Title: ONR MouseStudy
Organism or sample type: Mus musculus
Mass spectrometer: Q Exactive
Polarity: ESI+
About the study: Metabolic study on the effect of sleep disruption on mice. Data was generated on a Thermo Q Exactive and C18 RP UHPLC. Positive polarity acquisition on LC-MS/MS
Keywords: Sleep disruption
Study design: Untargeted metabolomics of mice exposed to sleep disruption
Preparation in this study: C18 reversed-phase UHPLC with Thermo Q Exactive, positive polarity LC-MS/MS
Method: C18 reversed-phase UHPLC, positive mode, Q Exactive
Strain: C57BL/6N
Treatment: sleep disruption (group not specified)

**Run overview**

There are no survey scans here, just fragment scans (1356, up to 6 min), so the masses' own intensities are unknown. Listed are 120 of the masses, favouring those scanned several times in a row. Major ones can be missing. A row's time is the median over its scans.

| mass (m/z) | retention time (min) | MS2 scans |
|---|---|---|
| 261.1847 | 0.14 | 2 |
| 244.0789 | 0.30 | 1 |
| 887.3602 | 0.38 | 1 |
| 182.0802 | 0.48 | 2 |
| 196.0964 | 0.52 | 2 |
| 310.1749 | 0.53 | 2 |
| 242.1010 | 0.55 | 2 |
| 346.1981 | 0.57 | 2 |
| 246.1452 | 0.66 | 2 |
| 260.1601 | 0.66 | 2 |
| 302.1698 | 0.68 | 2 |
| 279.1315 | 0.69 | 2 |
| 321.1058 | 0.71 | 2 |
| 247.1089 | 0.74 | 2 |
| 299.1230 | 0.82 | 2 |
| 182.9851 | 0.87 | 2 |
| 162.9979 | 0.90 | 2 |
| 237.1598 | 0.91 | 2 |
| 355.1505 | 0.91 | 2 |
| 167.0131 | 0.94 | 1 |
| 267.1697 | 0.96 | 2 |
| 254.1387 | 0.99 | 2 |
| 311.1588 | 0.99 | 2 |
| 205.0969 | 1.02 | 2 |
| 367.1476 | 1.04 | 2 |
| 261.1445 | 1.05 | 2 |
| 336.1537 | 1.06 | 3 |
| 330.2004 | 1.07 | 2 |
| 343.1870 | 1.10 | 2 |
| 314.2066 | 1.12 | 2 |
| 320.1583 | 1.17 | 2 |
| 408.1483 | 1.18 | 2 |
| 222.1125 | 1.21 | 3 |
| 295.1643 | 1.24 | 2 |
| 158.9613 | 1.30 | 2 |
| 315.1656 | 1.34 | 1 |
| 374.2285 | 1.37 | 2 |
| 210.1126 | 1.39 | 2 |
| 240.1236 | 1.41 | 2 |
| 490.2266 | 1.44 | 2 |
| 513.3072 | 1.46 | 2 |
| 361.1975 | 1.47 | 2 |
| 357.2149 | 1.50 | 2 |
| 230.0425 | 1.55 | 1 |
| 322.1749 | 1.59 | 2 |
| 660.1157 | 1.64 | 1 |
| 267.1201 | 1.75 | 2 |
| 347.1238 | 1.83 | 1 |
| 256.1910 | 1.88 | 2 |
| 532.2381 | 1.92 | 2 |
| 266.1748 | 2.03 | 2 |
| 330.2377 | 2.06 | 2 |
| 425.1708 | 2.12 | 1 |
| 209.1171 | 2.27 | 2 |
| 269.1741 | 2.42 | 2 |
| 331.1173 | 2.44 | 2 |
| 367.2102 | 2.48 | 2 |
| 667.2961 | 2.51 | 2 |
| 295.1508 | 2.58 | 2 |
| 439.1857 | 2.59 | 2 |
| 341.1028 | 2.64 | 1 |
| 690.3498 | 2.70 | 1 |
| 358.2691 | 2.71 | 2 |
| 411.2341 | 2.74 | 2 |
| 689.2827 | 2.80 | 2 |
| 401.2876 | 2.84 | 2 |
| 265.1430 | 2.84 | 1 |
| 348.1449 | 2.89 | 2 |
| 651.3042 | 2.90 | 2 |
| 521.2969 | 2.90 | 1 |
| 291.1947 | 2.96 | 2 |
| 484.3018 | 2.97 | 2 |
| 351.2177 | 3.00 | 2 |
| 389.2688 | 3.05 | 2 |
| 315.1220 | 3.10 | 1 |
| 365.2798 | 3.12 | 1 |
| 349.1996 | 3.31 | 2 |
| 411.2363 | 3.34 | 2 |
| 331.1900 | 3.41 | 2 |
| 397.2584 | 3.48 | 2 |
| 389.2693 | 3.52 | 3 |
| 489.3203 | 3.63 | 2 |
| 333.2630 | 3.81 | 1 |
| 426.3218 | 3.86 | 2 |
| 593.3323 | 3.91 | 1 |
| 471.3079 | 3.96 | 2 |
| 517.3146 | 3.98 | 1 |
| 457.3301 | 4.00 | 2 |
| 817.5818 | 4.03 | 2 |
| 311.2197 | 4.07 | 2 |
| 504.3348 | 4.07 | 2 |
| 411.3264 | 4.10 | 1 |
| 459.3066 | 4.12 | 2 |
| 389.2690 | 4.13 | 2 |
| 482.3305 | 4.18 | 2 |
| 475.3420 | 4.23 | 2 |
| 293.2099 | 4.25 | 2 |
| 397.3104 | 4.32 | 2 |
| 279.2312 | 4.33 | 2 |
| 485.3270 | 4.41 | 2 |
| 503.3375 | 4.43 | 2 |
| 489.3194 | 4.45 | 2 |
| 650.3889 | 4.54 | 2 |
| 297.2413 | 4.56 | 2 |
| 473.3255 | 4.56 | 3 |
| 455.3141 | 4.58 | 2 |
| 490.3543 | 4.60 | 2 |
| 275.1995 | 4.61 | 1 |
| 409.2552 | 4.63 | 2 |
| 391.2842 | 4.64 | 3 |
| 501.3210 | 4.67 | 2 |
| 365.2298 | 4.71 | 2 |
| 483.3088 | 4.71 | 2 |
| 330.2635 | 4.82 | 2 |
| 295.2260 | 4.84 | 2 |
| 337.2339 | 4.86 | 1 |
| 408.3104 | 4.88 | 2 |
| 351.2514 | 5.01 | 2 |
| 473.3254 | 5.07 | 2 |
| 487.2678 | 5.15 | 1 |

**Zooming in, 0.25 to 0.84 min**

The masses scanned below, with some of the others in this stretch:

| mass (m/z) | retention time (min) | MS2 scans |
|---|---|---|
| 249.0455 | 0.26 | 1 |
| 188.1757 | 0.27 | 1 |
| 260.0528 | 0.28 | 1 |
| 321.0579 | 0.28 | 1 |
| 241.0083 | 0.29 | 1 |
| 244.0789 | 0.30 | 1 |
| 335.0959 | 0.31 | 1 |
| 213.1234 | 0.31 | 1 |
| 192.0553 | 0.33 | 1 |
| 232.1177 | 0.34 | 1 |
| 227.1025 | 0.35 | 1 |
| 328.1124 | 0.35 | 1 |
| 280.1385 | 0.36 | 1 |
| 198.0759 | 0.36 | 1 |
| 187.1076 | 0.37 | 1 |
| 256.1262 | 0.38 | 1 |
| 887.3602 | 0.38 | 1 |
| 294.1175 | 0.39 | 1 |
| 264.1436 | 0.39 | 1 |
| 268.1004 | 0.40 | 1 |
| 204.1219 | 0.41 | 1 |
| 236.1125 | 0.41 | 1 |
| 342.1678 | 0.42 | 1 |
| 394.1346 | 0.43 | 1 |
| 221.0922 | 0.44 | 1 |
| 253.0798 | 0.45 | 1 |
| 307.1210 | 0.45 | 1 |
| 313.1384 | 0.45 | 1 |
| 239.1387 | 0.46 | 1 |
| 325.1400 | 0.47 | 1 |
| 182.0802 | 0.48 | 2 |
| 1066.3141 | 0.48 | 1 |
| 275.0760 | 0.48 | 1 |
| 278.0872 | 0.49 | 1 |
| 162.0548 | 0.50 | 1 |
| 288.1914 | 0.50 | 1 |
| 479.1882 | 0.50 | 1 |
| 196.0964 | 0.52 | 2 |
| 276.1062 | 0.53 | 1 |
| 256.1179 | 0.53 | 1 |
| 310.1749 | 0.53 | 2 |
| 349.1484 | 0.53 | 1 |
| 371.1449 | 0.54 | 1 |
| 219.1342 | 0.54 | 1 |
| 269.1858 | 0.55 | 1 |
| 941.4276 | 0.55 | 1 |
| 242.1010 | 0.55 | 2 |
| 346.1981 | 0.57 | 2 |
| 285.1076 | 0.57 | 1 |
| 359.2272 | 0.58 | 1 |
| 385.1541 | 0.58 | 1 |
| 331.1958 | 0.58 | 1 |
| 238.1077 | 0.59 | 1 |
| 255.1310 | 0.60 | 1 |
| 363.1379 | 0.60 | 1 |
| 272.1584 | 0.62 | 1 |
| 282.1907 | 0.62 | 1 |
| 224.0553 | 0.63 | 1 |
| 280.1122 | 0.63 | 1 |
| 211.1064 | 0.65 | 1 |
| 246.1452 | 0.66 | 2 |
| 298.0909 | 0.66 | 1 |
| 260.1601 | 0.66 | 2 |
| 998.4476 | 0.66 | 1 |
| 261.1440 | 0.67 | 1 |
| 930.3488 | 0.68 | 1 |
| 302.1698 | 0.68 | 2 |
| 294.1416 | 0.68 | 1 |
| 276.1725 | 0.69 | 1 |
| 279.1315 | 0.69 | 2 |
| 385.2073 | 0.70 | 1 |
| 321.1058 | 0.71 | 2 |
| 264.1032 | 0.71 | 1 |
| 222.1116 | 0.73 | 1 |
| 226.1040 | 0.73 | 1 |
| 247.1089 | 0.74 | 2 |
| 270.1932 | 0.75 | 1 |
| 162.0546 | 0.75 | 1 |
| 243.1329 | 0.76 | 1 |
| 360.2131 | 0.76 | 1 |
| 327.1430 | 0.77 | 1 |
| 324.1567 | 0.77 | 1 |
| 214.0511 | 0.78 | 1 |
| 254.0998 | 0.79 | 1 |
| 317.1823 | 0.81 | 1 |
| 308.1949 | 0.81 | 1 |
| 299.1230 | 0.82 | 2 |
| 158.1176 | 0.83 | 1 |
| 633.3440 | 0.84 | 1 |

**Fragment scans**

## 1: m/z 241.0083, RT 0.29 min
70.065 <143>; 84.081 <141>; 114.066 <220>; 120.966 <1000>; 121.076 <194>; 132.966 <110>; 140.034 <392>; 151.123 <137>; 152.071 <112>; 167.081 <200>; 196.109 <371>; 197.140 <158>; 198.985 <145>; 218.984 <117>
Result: No confident match or formula.

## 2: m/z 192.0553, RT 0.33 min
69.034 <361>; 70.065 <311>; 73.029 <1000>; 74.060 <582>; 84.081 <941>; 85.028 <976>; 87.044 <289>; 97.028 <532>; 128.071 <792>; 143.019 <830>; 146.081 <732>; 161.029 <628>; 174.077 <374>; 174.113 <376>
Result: Small ions: 146.081 C6H12NO3+, 87.044 C4H7O2+, 85.028 C4H5O2+, 84.081 C5H10N+, 74.060 C3H8NO+, 73.029 C3H5O2+, 70.065 C4H8N+, 69.034 C4H5O+. Often a marker: 84.081 (lysine or pipecolate immonium), 70.065 (proline immonium); isomers are possible.

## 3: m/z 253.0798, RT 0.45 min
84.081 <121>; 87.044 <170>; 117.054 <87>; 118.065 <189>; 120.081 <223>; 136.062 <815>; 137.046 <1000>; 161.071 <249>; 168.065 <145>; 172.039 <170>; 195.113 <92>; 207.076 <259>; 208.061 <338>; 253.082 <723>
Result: Small ions: 118.065 C8H8N+, 117.054 C5H9O3+, 87.044 C4H7O2+, 84.081 C5H10N+.

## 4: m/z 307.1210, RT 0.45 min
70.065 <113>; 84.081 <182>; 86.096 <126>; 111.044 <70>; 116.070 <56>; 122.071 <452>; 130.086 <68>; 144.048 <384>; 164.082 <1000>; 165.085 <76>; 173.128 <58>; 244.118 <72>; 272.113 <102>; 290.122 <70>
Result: Likely formula C14H19N4O2S ([M]+, ion C14H19N4O2S+).
Peak formulas, by exact mass:
  164.082 C8H10N3O+
  144.048 C6H10NOS+
  130.086 C6H12NO2+
  122.071 C6H8N3+
  116.070 C5H10NO2+
  111.044 C6H7O2+
  86.096 C5H12N+
  84.081 C5H10N+
  70.065 C4H8N+
Possible structures for C14H19N4O2S [M]+ (probability):
  CC(=O)Nc1nc(C)ncc1C[n+]1csc(CCO)c1C (in silico), p=0.16
  CC(=O)OCCc1sc[n+](Cc2cnc(C)nc2N)c1C, p=0.08
  CC(=O)Nc1ccc(C[n+]2csc(CCO)c2C)c(N)n1, p=0.05
  none of these, p=0.71

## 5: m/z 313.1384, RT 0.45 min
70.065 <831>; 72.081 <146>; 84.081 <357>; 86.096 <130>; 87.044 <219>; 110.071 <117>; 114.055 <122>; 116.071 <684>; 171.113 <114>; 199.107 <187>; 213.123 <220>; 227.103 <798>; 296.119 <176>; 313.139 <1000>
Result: Best ion formula, uncertain: C12H22N2NaO6+. Another ion of the same compound would help confirm this.
Peak formulas, by exact mass:
  313.139 C12H22N2NaO6+ precursor
  227.103 C10H15N2O4+
  213.123 C10H17N2O3+
  199.107 C9H15N2O3+
  171.113 C8H15N2O2+
  116.071 C5H10NO2+
  114.055 C5H8NO2+
  87.044 C4H7O2+
  86.096 C5H12N+
  84.081 C5H10N+
  72.081 C4H10N+
  70.065 C4H8N+

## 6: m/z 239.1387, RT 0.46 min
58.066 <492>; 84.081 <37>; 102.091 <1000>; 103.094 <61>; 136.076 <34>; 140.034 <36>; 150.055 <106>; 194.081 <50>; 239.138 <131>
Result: Likely formula C12H18N2O3 ([M+H]+, ion C12H19N2O3+). A better scan would help confirm this.
Peak formulas, by exact mass:
  239.138 C12H19N2O3+ precursor
  194.081 C10H12NO3+
  150.055 C8H8NO2+
  102.091 C5H12NO+
  58.066 C3H8N+
Possible structures for C12H18N2O3 [M+H]+ (probability):
  1-(1,3-benzodioxol-5-ylamino)-3-(dimethylamino)propan-2-ol, CN(C)CC(O)CNc1ccc2c(c1)OCO2, p=0.15
  none of these, p=0.85

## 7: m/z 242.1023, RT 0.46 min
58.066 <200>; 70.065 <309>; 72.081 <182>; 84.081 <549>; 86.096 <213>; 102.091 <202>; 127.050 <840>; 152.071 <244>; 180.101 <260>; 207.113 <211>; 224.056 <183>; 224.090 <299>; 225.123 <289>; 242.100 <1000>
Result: Small ions: 152.071 C8H10NO2+, 86.096 C5H12N+, 84.081 C5H10N+, 72.081 C4H10N+, 70.065 C4H8N+, 58.066 C3H8N+. Often a marker: 86.096 (leucine or isoleucine immonium), 84.081 (lysine or pipecolate immonium), 70.065 (proline immonium); isomers are possible.

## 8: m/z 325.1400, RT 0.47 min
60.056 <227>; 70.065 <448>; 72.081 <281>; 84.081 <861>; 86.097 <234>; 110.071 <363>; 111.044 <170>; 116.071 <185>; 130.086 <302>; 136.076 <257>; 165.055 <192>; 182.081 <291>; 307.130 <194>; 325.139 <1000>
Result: Best ion formula, uncertain: C15H21N2O6+.
Peak formulas, by exact mass:
  325.139 C15H21N2O6+ precursor
  307.130 C15H19N2O5+
  182.081 C9H12NO3+
  165.055 C9H9O3+
  136.076 C8H10NO+
  130.086 C6H12NO2+
  116.071 C5H10NO2+
  111.044 C6H7O2+
  86.097 C5H12N+
  84.081 C5H10N+
  72.081 C4H10N+
  70.065 C4H8N+

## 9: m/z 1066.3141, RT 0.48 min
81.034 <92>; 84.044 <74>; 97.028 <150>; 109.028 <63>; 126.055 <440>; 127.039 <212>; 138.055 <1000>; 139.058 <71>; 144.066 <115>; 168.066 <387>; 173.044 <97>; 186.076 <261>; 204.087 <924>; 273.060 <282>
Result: Small ions: 144.066 C6H10NO3+, 84.044 C4H6NO+, 81.034 C5H5O+.

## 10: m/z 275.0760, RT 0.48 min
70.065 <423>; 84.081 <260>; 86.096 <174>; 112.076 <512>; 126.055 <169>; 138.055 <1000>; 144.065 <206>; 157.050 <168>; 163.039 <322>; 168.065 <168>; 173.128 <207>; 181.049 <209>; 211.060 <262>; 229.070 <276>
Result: Likely formula C10H12N4O4 ([M+Na]+, ion C10H12N4NaO4+). A better scan would help confirm this.
Peak formulas, by exact mass:
  229.070 C9H10N4NaO2+
  211.060 C9H8N4NaO+
  168.065 C8H10NO3+
  157.050 C7H9O4+
  144.065 C6H10NO3+
  138.055 C7H8NO2+
  126.055 C6H8NO2+
  112.076 C6H10NO+
  84.081 C5H10N+
  70.065 C4H8N+
Possible structures for C10H12N4O4 [M+Na]+ (probability):
  Deoxyinosine, O=c1[nH]cnc2c1ncn2C1CC(O)C(CO)O1, p=0.23
  none of these, p=0.77

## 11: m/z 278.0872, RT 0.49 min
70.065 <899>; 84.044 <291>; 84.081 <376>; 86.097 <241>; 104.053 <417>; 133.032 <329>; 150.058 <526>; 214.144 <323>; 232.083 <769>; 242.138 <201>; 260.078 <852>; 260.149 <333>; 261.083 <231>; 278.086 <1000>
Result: Tentative formulas, best first: C11H20NO3S2+, score 0.72. Top candidate: [M+H]+ of C11H19NO3S2. Assuming C11H20NO3S2+: peaks explained: 260.078 C11H18NO2S2+, 232.083 C10H18NOS2+, 214.144 C11H20NO3+, 150.058 C5H12NO2S+, 133.032 C5H9O2S+, 104.053 C4H10NS+, 86.097 C5H12N+, 84.081 C5H10N+, 84.044 C4H6NO+, 70.065 C4H8N+. Losses from the precursor: H2O to 260.078, CH2O2 to 232.083.

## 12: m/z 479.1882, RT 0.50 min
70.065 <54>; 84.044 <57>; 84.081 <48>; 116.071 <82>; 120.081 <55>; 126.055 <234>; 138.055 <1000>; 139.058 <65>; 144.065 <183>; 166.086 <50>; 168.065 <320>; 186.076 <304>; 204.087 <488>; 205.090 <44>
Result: Likely (NAG)(NAM)-None, CC(=O)NC1C(OC2C(CO)OC(O)C(NC(C)=O)C2OC(C)C(=O)O)OC(CO)C(O)C1O or a close isomer (C19H32N2O13, [M+H-H2O]+).
Peak formulas, by exact mass:
  204.087 C8H14NO5+
  186.076 C8H12NO4+
  168.065 C8H10NO3+
  166.086 C9H12NO2+
  144.065 C6H10NO3+
  138.055 C7H8NO2+
  126.055 C6H8NO2+
  120.081 C8H10N+
  116.071 C5H10NO2+
  84.081 C5H10N+
  84.044 C4H6NO+
  70.065 C4H8N+
Possible structures (probability):
  (NAG)(NAM)-None, CC(=O)NC1C(OC2C(CO)OC(O)C(NC(C)=O)C2OC(C)C(=O)O)OC(CO)C(O)C1O as [M+H-H2O]+, p=0.48
  (NAG)(anNAM)-None, CC(=O)NC1C(OC2C3COC(O3)C(NC(C)=O)C2OC(C)C(=O)O)OC(CO)C(O)C1O as [M+H]+, p=0.07
  beta-MurNAc-(1->4)-GlcpNAc, CC(=O)NC1C(O)OC(CO)C(OC2OC(CO)C(O)C(OC(C)C(=O)O)C2NC(C)=O)C1O as [M+H-H2O]+, p=0.07
  CC(=O)NC1C(OC(=O)C(C)OC2C(O)C(CO)OC(O)C2NC(C)=O)OC(CO)C(O)C1O as [M+H-H2O]+, p=0.03
  none of these, p=0.35

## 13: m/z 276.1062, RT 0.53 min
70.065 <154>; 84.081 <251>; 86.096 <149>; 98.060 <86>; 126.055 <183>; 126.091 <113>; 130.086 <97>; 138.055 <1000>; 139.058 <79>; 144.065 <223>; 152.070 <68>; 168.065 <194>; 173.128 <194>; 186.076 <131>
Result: The ion is C11H18NO7+.
Peak formulas, by exact mass:
  186.076 C8H12NO4+
  168.065 C8H10NO3+
  152.070 C8H10NO2+
  144.065 C6H10NO3+
  138.055 C7H8NO2+
  130.086 C6H12NO2+
  126.091 C7H12NO+
  126.055 C6H8NO2+
  98.060 C5H8NO+
  86.096 C5H12N+
  84.081 C5H10N+
  70.065 C4H8N+
Possible structures (probability):
  N-Acetylmuramic Acid, CC(=O)NC1C(O)OC(CO)C(O)C1OC(C)C(=O)O as [M+H-H2O]+, p=0.28
  CC(O)=NC1C2OCC(O2)C(O)C1OC(C)C(=O)O as [M+H]+, p=0.25
  C=CC(=O)N(C(C)=O)C1C(O)OC(CO)C(O)C1O as [M+H]+, p=0.23
  none of these, p=0.24

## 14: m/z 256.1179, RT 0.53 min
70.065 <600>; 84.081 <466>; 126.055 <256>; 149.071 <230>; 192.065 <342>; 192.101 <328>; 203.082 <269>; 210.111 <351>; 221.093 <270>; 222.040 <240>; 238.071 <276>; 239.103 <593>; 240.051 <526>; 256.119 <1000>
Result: Best ion formula, uncertain: C12H18NO5+. A better scan would help confirm this.
Peak formulas, by exact mass:
  256.119 C12H18NO5+ precursor
  210.111 C11H16NO3+
  192.101 C11H14NO2+
  192.065 C10H10NO3+
  126.055 C6H8NO2+
  84.081 C5H10N+
  70.065 C4H8N+

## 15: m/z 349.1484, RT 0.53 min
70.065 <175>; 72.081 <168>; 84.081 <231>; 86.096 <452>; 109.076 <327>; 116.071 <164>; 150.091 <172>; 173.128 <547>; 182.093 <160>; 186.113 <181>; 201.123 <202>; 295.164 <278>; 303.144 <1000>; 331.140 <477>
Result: Best ion formula, uncertain: C16H21N4O5+.
Peak formulas, by exact mass:
  331.140 C16H19N4O4+
  303.144 C15H19N4O3+
  201.123 C9H17N2O3+
  186.113 C9H16NO3+
  182.093 C8H12N3O2+
  173.128 C8H17N2O2+
  150.091 C9H12NO+
  116.071 C5H10NO2+
  109.076 C6H9N2+
  86.096 C5H12N+
  84.081 C5H10N+
  72.081 C4H10N+
  70.065 C4H8N+

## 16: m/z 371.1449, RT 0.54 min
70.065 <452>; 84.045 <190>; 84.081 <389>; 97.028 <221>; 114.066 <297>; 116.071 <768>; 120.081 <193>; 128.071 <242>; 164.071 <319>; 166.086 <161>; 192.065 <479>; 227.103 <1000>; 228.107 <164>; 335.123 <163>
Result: Best ion formula, uncertain: C16H23N2O8+.
Peak formulas, by exact mass:
  335.123 C16H19N2O6+
  227.103 C10H15N2O4+
  192.065 C10H10NO3+
  166.086 C9H12NO2+
  164.071 C9H10NO2+
  128.071 C6H10NO2+
  120.081 C8H10N+
  116.071 C5H10NO2+
  97.028 C5H5O2+
  84.081 C5H10N+
  84.045 C4H6NO+
  70.065 C4H8N+

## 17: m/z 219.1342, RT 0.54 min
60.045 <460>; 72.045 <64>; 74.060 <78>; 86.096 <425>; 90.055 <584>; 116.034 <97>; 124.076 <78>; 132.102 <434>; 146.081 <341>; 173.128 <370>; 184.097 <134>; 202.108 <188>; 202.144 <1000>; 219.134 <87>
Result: The ion is C9H19N2O4+.
Peak formulas, by exact mass:
  219.134 C9H19N2O4+ precursor
  202.108 C9H16NO4+
  184.097 C9H14NO3+
  173.128 C8H17N2O2+
  146.081 C6H12NO3+
  132.102 C6H14NO2+
  124.076 C7H10NO+
  116.034 C4H6NO3+
  90.055 C3H8NO2+
  86.096 C5H12N+
  74.060 C3H8NO+
  72.045 C3H6NO+
  60.045 C2H6NO+

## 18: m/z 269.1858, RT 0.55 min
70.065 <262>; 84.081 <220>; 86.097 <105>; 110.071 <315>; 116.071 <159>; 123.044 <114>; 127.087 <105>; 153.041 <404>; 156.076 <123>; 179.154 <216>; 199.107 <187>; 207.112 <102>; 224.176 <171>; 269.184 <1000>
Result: Best ion formula, uncertain: C14H25N2O3+. Another ion of the same compound would help confirm this.
Peak formulas, by exact mass:
  269.184 C14H25N2O3+ precursor
  207.112 C11H15N2O2+
  199.107 C9H15N2O3+
  179.154 C11H19N2+
  127.087 C6H11N2O+
  123.044 C7H7O2+
  116.071 C5H10NO2+
  86.097 C5H12N+
  84.081 C5H10N+
  70.065 C4H8N+

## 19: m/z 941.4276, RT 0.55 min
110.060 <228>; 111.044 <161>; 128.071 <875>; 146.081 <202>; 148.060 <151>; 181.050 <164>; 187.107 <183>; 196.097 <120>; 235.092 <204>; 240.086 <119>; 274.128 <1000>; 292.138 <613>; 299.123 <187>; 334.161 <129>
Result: Small ions: 146.081 C6H12NO3+.

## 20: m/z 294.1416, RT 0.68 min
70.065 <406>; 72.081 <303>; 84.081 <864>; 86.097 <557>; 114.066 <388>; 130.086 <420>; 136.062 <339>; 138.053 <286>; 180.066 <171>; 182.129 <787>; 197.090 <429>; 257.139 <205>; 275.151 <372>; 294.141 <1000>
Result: Likely formula C12H21N3O4 ([M+Na]+, ion C12H21N3NaO4+). Another ion of the same compound would help confirm this.
Peak formulas, by exact mass:
  294.141 C12H21N3NaO4+ precursor
  197.090 C7H14N2NaO3+
  182.129 C9H16N3O+
  180.066 C9H10NO3+
  138.053 C5H9NNaO2+
  130.086 C6H12NO2+
  114.066 C4H8N3O+
  86.097 C5H12N+
  84.081 C5H10N+
  72.081 C4H10N+
  70.065 C4H8N+

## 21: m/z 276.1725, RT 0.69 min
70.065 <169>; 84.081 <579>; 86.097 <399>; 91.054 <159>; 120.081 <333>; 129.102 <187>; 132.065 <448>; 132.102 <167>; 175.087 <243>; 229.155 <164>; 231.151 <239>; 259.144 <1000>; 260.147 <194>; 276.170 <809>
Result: Best ion formula, uncertain: C15H22N3O2+.
Peak formulas, by exact mass:
  276.170 C15H22N3O2+ precursor
  259.144 C15H19N2O2+
  175.087 C10H11N2O+
  132.102 C6H14NO2+
  129.102 C6H13N2O+
  120.081 C8H10N+
  91.054 C7H7+
  86.097 C5H12N+
  84.081 C5H10N+
  70.065 C4H8N+

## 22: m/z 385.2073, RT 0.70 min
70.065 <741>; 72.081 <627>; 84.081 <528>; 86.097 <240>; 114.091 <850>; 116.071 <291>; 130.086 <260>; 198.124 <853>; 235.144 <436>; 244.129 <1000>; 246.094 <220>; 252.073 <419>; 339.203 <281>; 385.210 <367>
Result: Tentative formulas, best first: C17H29N4O6+, score 0.39. Losses from the precursor: CH2O2 to 339.203. Small ions: 116.071 C5H10NO2+, 86.097 C5H12N+, 84.081 C5H10N+, 72.081 C4H10N+, 70.065 C4H8N+. Often a marker: 86.097 (leucine or isoleucine immonium), 84.081 (lysine or pipecolate immonium), 70.065 (proline immonium); isomers are possible.

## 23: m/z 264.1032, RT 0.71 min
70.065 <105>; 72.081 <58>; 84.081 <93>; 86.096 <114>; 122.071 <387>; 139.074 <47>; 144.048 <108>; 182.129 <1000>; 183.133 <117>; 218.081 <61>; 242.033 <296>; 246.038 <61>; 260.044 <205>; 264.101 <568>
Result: Small ions: 86.096 C5H12N+, 84.081 C5H10N+, 72.081 C4H10N+, 70.065 C4H8N+.

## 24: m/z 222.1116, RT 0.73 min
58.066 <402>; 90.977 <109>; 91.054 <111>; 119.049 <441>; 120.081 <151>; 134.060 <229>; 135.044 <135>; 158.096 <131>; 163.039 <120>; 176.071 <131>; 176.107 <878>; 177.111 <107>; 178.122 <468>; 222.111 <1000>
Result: Likely formula C12H15NO3 ([M+H]+, ion C12H16NO3+).
Peak formulas, by exact mass:
  222.111 C12H16NO3+ precursor
  178.122 C11H16NO+
  176.107 C11H14NO+
  176.071 C10H10NO2+
  163.039 C9H7O3+
  158.096 C11H12N+
  135.044 C8H7O2+
  134.060 C8H8NO+
  120.081 C8H10N+
  119.049 C8H7O+
  91.054 C7H7+
  58.066 C3H8N+

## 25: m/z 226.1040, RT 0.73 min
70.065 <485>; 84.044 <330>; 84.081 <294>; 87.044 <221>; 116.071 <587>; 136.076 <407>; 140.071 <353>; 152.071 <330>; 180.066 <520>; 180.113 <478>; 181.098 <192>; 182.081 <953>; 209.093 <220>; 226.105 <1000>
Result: Small ions: 116.071 C5H10NO2+, 87.044 C4H7O2+, 84.081 C5H10N+, 84.044 C4H6NO+, 70.065 C4H8N+. Often a marker: 84.081 (lysine or pipecolate immonium), 84.044 (glutamate or glutamine fragment), 70.065 (proline immonium); isomers are possible.

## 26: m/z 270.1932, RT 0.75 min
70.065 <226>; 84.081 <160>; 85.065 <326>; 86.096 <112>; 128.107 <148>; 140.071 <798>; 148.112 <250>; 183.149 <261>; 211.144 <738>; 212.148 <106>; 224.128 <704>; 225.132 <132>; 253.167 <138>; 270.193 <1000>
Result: Likely formula C12H23N5O2 ([M+H]+, ion C12H24N5O2+). Likely class: Carboxylic acids and derivatives.
Peak formulas, by exact mass:
  270.193 C12H24N5O2+ precursor
  253.167 C12H21N4O2+
  224.128 C10H16N4O2+•
  211.144 C11H19N2O2+
  183.149 C10H19N2O+
  148.112 C10H14N+
  140.071 C7H10NO2+
  128.107 C7H14NO+
  86.096 C5H12N+
  85.065 C5H9O+
  84.081 C5H10N+
  70.065 C4H8N+
Possible structures for C12H23N5O2 [M+H]+ (probability):
  cyclo(L-Leu-Arg), CC(C)CC1NC(=O)C(CCCNC(=N)N)NC1=O, p=0.45
  CCC(C)C1NC(=O)C(CCCNC(=N)N)NC1=O (in silico), p=0.04
  none of these, p=0.51

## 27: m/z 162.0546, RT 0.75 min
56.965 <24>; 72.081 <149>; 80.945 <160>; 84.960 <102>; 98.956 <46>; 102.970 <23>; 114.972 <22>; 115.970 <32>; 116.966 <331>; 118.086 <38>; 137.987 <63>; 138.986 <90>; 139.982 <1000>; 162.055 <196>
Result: The ion is C9H8NO2+. A better scan would help confirm this. Some main peaks are unassigned, so the spectrum may be mixed.

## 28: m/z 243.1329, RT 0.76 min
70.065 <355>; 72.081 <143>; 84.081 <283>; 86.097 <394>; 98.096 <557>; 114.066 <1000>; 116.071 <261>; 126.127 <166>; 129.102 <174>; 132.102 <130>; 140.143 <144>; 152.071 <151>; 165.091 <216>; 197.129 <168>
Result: The ion is C11H19N2O4+.
Peak formulas, by exact mass:
  197.129 C10H17N2O2+
  165.091 C10H13O2+
  152.071 C8H10NO2+
  140.143 C9H18N+
  132.102 C6H14NO2+
  129.102 C6H13N2O+
  126.127 C8H16N+
  98.096 C6H12N+
  86.097 C5H12N+
  84.081 C5H10N+
  72.081 C4H10N+
  70.065 C4H8N+

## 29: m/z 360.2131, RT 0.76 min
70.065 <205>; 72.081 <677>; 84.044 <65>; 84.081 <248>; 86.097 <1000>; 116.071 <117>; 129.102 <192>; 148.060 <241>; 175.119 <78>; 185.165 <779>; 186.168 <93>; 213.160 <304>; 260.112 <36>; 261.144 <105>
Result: Likely formula C16H29N3O6 ([M+H]+, ion C16H30N3O6+). Likely class: Polypeptides.
Peak formulas, by exact mass:
  261.144 C11H21N2O5+
  213.160 C11H21N2O2+
  185.165 C10H21N2O+
  148.060 C5H10NO4+
  129.102 C6H13N2O+
  116.071 C5H10NO2+
  86.097 C5H12N+
  84.081 C5H10N+
  84.044 C4H6NO+
  72.081 C4H10N+
  70.065 C4H8N+
Possible structures for C16H29N3O6 [M+H]+ (probability):
  Val-Ile-Glu, CCC(C)C(NC(=O)C(N)C(C)C)C(=O)NC(CCC(=O)O)C(=O)O, p=0.06
  Leu-Val-Glu, CC(C)CC(N)C(=O)NC(C(=O)NC(CCC(=O)O)C(=O)O)C(C)C, p=0.04
  Ile-Val-Glu, CCC(C)C(N)C(=O)NC(C(=O)NC(CCC(=O)O)C(=O)O)C(C)C, p=0.04
  none of these, p=0.86

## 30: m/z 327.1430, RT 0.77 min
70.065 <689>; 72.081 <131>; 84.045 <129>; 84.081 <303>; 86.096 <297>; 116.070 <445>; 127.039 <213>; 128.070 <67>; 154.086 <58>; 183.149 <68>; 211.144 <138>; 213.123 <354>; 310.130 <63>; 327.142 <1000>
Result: Small ions: 116.070 C5H10NO2+, 86.096 C5H12N+, 84.081 C5H10N+, 84.045 C4H6NO+, 72.081 C4H10N+, 70.065 C4H8N+. Often a marker: 86.096 (leucine or isoleucine immonium), 84.081 (lysine or pipecolate immonium), 84.045 (glutamate or glutamine fragment); isomers are possible.

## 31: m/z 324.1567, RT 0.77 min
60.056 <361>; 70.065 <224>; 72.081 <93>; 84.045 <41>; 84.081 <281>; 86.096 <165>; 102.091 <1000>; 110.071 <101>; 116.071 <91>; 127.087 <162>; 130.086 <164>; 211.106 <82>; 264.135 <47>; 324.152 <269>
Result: Best ion formula, uncertain: C15H22N3O5+.
Peak formulas, by exact mass:
  324.152 C15H22N3O5+ precursor
  264.135 C13H18N3O3+
  130.086 C6H12NO2+
  127.087 C6H11N2O+
  116.071 C5H10NO2+
  110.071 C5H8N3+
  102.091 C5H12NO+
  86.096 C5H12N+
  84.081 C5H10N+
  84.045 C4H6NO+
  72.081 C4H10N+
  70.065 C4H8N+

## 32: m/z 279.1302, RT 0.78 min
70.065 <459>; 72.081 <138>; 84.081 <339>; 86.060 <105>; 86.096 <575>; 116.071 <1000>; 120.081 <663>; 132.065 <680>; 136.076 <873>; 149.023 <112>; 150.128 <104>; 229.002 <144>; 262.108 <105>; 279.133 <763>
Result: Tentative formulas, best first: C9H19N4O6+, score 0.41. Small ions: 150.128 C10H16N+, 132.065 C5H10NO3+, 120.081 C8H10N+, 116.071 C5H10NO2+, 86.096 C5H12N+, 86.060 C4H8NO+, 84.081 C5H10N+, 72.081 C4H10N+, 70.065 C4H8N+. Often a marker: 120.081 (phenylalanine immonium), 86.096 (leucine or isoleucine immonium), 84.081 (lysine or pipecolate immonium); isomers are possible.

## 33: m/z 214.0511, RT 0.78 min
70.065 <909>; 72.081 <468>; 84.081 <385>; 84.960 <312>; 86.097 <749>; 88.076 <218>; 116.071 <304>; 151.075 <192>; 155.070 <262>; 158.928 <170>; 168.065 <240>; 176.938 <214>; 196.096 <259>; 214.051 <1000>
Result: [M+Na]+ of C7H13NO3S; best candidate, uncertain: 3-(2-acetamidoethylsulfanyl)propanoic acid, CC(=O)NCCSCCC(=O)O. Another ion of the same compound would help confirm this.
Peak formulas, by exact mass:
  214.051 C7H13NNaO3S+ precursor
  116.071 C5H10NO2+
  88.076 C4H10NO+
  86.097 C5H12N+
  84.081 C5H10N+
  72.081 C4H10N+
  70.065 C4H8N+

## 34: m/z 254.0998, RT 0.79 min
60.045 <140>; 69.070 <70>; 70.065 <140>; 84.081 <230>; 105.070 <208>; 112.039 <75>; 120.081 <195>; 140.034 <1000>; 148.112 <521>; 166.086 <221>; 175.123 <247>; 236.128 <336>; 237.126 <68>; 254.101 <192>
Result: Likely formula C10H17NO5 ([M+Na]+, ion C10H17NNaO5+). Another ion of the same compound would help confirm this.
Peak formulas, by exact mass:
  254.101 C10H17NNaO5+ precursor
  166.086 C9H12NO2+
  140.034 C6H6NO3+
  120.081 C8H10N+
  112.039 C5H6NO2+
  105.070 C8H9+
  84.081 C5H10N+
  70.065 C4H8N+
  69.070 C5H9+
  60.045 C2H6NO+

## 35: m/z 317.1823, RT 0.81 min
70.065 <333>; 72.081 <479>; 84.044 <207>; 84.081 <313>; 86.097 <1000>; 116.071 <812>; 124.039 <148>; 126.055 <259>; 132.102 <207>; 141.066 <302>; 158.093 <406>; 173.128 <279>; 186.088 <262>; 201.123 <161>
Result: Likely formula C13H24N4O5 ([M+H]+, ion C13H25N4O5+). A better scan would help confirm this.
Peak formulas, by exact mass:
  201.123 C9H17N2O3+
  186.088 C7H12N3O3+
  173.128 C8H17N2O2+
  158.093 C6H12N3O2+
  141.066 C6H9N2O2+
  132.102 C6H14NO2+
  126.055 C6H8NO2+
  124.039 C6H6NO2+
  116.071 C5H10NO2+
  86.097 C5H12N+
  84.081 C5H10N+
  84.044 C4H6NO+
  72.081 C4H10N+
  70.065 C4H8N+

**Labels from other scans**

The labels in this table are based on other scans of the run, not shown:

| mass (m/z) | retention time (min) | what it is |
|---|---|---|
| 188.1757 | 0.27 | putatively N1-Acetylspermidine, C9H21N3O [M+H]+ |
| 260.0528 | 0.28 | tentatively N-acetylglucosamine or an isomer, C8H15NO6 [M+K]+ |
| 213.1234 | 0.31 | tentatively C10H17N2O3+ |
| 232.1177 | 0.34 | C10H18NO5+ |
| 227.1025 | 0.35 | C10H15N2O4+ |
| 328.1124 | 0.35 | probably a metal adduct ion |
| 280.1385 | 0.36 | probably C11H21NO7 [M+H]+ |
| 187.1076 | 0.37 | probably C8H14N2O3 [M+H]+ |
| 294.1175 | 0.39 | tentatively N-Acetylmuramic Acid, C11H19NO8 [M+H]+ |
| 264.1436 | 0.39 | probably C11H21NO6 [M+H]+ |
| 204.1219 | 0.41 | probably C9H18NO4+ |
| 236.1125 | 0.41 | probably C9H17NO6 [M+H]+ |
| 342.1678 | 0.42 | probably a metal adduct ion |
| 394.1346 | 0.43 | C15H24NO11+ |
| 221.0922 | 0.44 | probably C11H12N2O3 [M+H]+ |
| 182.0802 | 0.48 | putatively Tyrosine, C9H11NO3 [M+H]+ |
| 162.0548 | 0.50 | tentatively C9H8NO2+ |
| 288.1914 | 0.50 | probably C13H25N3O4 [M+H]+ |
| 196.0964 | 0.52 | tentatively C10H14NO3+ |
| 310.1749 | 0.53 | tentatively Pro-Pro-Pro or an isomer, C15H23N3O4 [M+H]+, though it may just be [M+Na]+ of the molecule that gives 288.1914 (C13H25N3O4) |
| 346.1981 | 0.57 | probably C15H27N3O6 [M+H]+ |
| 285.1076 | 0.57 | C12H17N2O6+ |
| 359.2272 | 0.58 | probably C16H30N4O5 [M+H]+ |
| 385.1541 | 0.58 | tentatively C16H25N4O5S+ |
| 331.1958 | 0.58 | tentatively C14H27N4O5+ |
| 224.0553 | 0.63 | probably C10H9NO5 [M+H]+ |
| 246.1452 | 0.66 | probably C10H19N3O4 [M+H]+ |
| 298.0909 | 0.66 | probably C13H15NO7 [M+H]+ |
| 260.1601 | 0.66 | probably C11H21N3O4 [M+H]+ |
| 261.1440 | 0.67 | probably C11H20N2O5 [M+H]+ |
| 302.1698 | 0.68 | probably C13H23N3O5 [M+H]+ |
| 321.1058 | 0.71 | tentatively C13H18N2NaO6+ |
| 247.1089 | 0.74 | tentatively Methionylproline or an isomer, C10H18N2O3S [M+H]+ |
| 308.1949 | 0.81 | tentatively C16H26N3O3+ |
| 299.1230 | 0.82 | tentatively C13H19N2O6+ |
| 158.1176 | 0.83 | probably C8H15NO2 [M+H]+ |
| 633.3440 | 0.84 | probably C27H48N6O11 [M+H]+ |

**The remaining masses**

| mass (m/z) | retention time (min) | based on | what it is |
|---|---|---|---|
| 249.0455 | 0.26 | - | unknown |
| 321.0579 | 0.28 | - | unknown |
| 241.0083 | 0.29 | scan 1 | unknown |
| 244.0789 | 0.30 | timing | probably [M+Na]+ of the molecule that gives 260.0528 (tentatively N-acetylglucosamine or an isomer) |
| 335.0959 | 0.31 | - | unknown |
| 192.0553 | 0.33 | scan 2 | unknown |
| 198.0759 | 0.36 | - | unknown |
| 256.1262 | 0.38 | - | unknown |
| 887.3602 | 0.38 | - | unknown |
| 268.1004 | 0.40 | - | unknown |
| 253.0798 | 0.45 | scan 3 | unknown |
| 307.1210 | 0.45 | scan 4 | probably C14H19N4O2S [M]+ |
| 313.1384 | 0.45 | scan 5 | tentatively C12H22N2NaO6+ |
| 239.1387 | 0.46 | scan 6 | probably C12H18N2O3 [M+H]+ |
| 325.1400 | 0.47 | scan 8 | tentatively C15H21N2O6+ |
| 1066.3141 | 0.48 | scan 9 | unknown |
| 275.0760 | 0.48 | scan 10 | probably C10H12N4O4 [M+Na]+ |
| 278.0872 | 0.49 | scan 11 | unknown |
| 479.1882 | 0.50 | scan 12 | likely (NAG)(NAM)-None or an isomer, C19H32N2O13 [M+H-H2O]+ |
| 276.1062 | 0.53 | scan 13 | C11H18NO7+ |
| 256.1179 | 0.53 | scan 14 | tentatively C12H18NO5+ |
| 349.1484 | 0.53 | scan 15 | tentatively C16H21N4O5+ |
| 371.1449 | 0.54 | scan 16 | tentatively C16H23N2O8+ |
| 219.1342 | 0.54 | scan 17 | C9H19N2O4+ |
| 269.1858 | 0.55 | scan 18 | tentatively C14H25N2O3+ |
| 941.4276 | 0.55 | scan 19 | unknown |
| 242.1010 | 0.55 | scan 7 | unknown |
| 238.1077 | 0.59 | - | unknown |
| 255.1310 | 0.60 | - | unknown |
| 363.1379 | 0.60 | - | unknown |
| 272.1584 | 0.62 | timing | probably [M+H]+ of the molecule that gives 294.1416 (C12H21N3O4) |
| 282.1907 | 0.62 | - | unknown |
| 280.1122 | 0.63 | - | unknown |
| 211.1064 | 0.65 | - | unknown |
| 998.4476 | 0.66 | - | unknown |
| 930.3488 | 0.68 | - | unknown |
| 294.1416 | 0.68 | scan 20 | probably C12H21N3O4 [M+Na]+ |
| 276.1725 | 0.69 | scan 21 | tentatively C15H22N3O2+ |
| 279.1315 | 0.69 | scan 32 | unknown |
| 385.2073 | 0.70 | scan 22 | unknown |
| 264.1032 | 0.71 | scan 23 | unknown |
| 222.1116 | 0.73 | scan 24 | probably C12H15NO3 [M+H]+ |
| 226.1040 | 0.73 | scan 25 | unknown |
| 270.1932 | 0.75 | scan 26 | probably C12H23N5O2 [M+H]+ |
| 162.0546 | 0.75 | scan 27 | probably C9H8NO2+ (the spectrum may be mixed) |
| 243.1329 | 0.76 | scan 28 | C11H19N2O4+ |
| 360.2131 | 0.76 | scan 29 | probably C16H29N3O6 [M+H]+ |
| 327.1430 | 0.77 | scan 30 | unknown |
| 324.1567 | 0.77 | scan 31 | tentatively C15H22N3O5+ |
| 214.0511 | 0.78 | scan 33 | tentatively 3-(2-acetamidoethylsulfanyl)propanoic acid, C7H13NO3S [M+Na]+ |
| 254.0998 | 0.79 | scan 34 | probably C10H17NO5 [M+Na]+ |
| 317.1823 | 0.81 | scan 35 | probably C13H24N4O5 [M+H]+ |

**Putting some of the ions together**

- At 0.28 min, 2 masses probably come from one molecule, tentatively N-acetylglucosamine or an isomer (C8H15NO6): 260.0528 [M+K]+ and 244.0789 [M+Na]+.
- At 0.68 min, 2 masses probably come from one molecule, C12H21N3O4: 294.1416 [M+Na]+ and 272.1584 [M+H]+.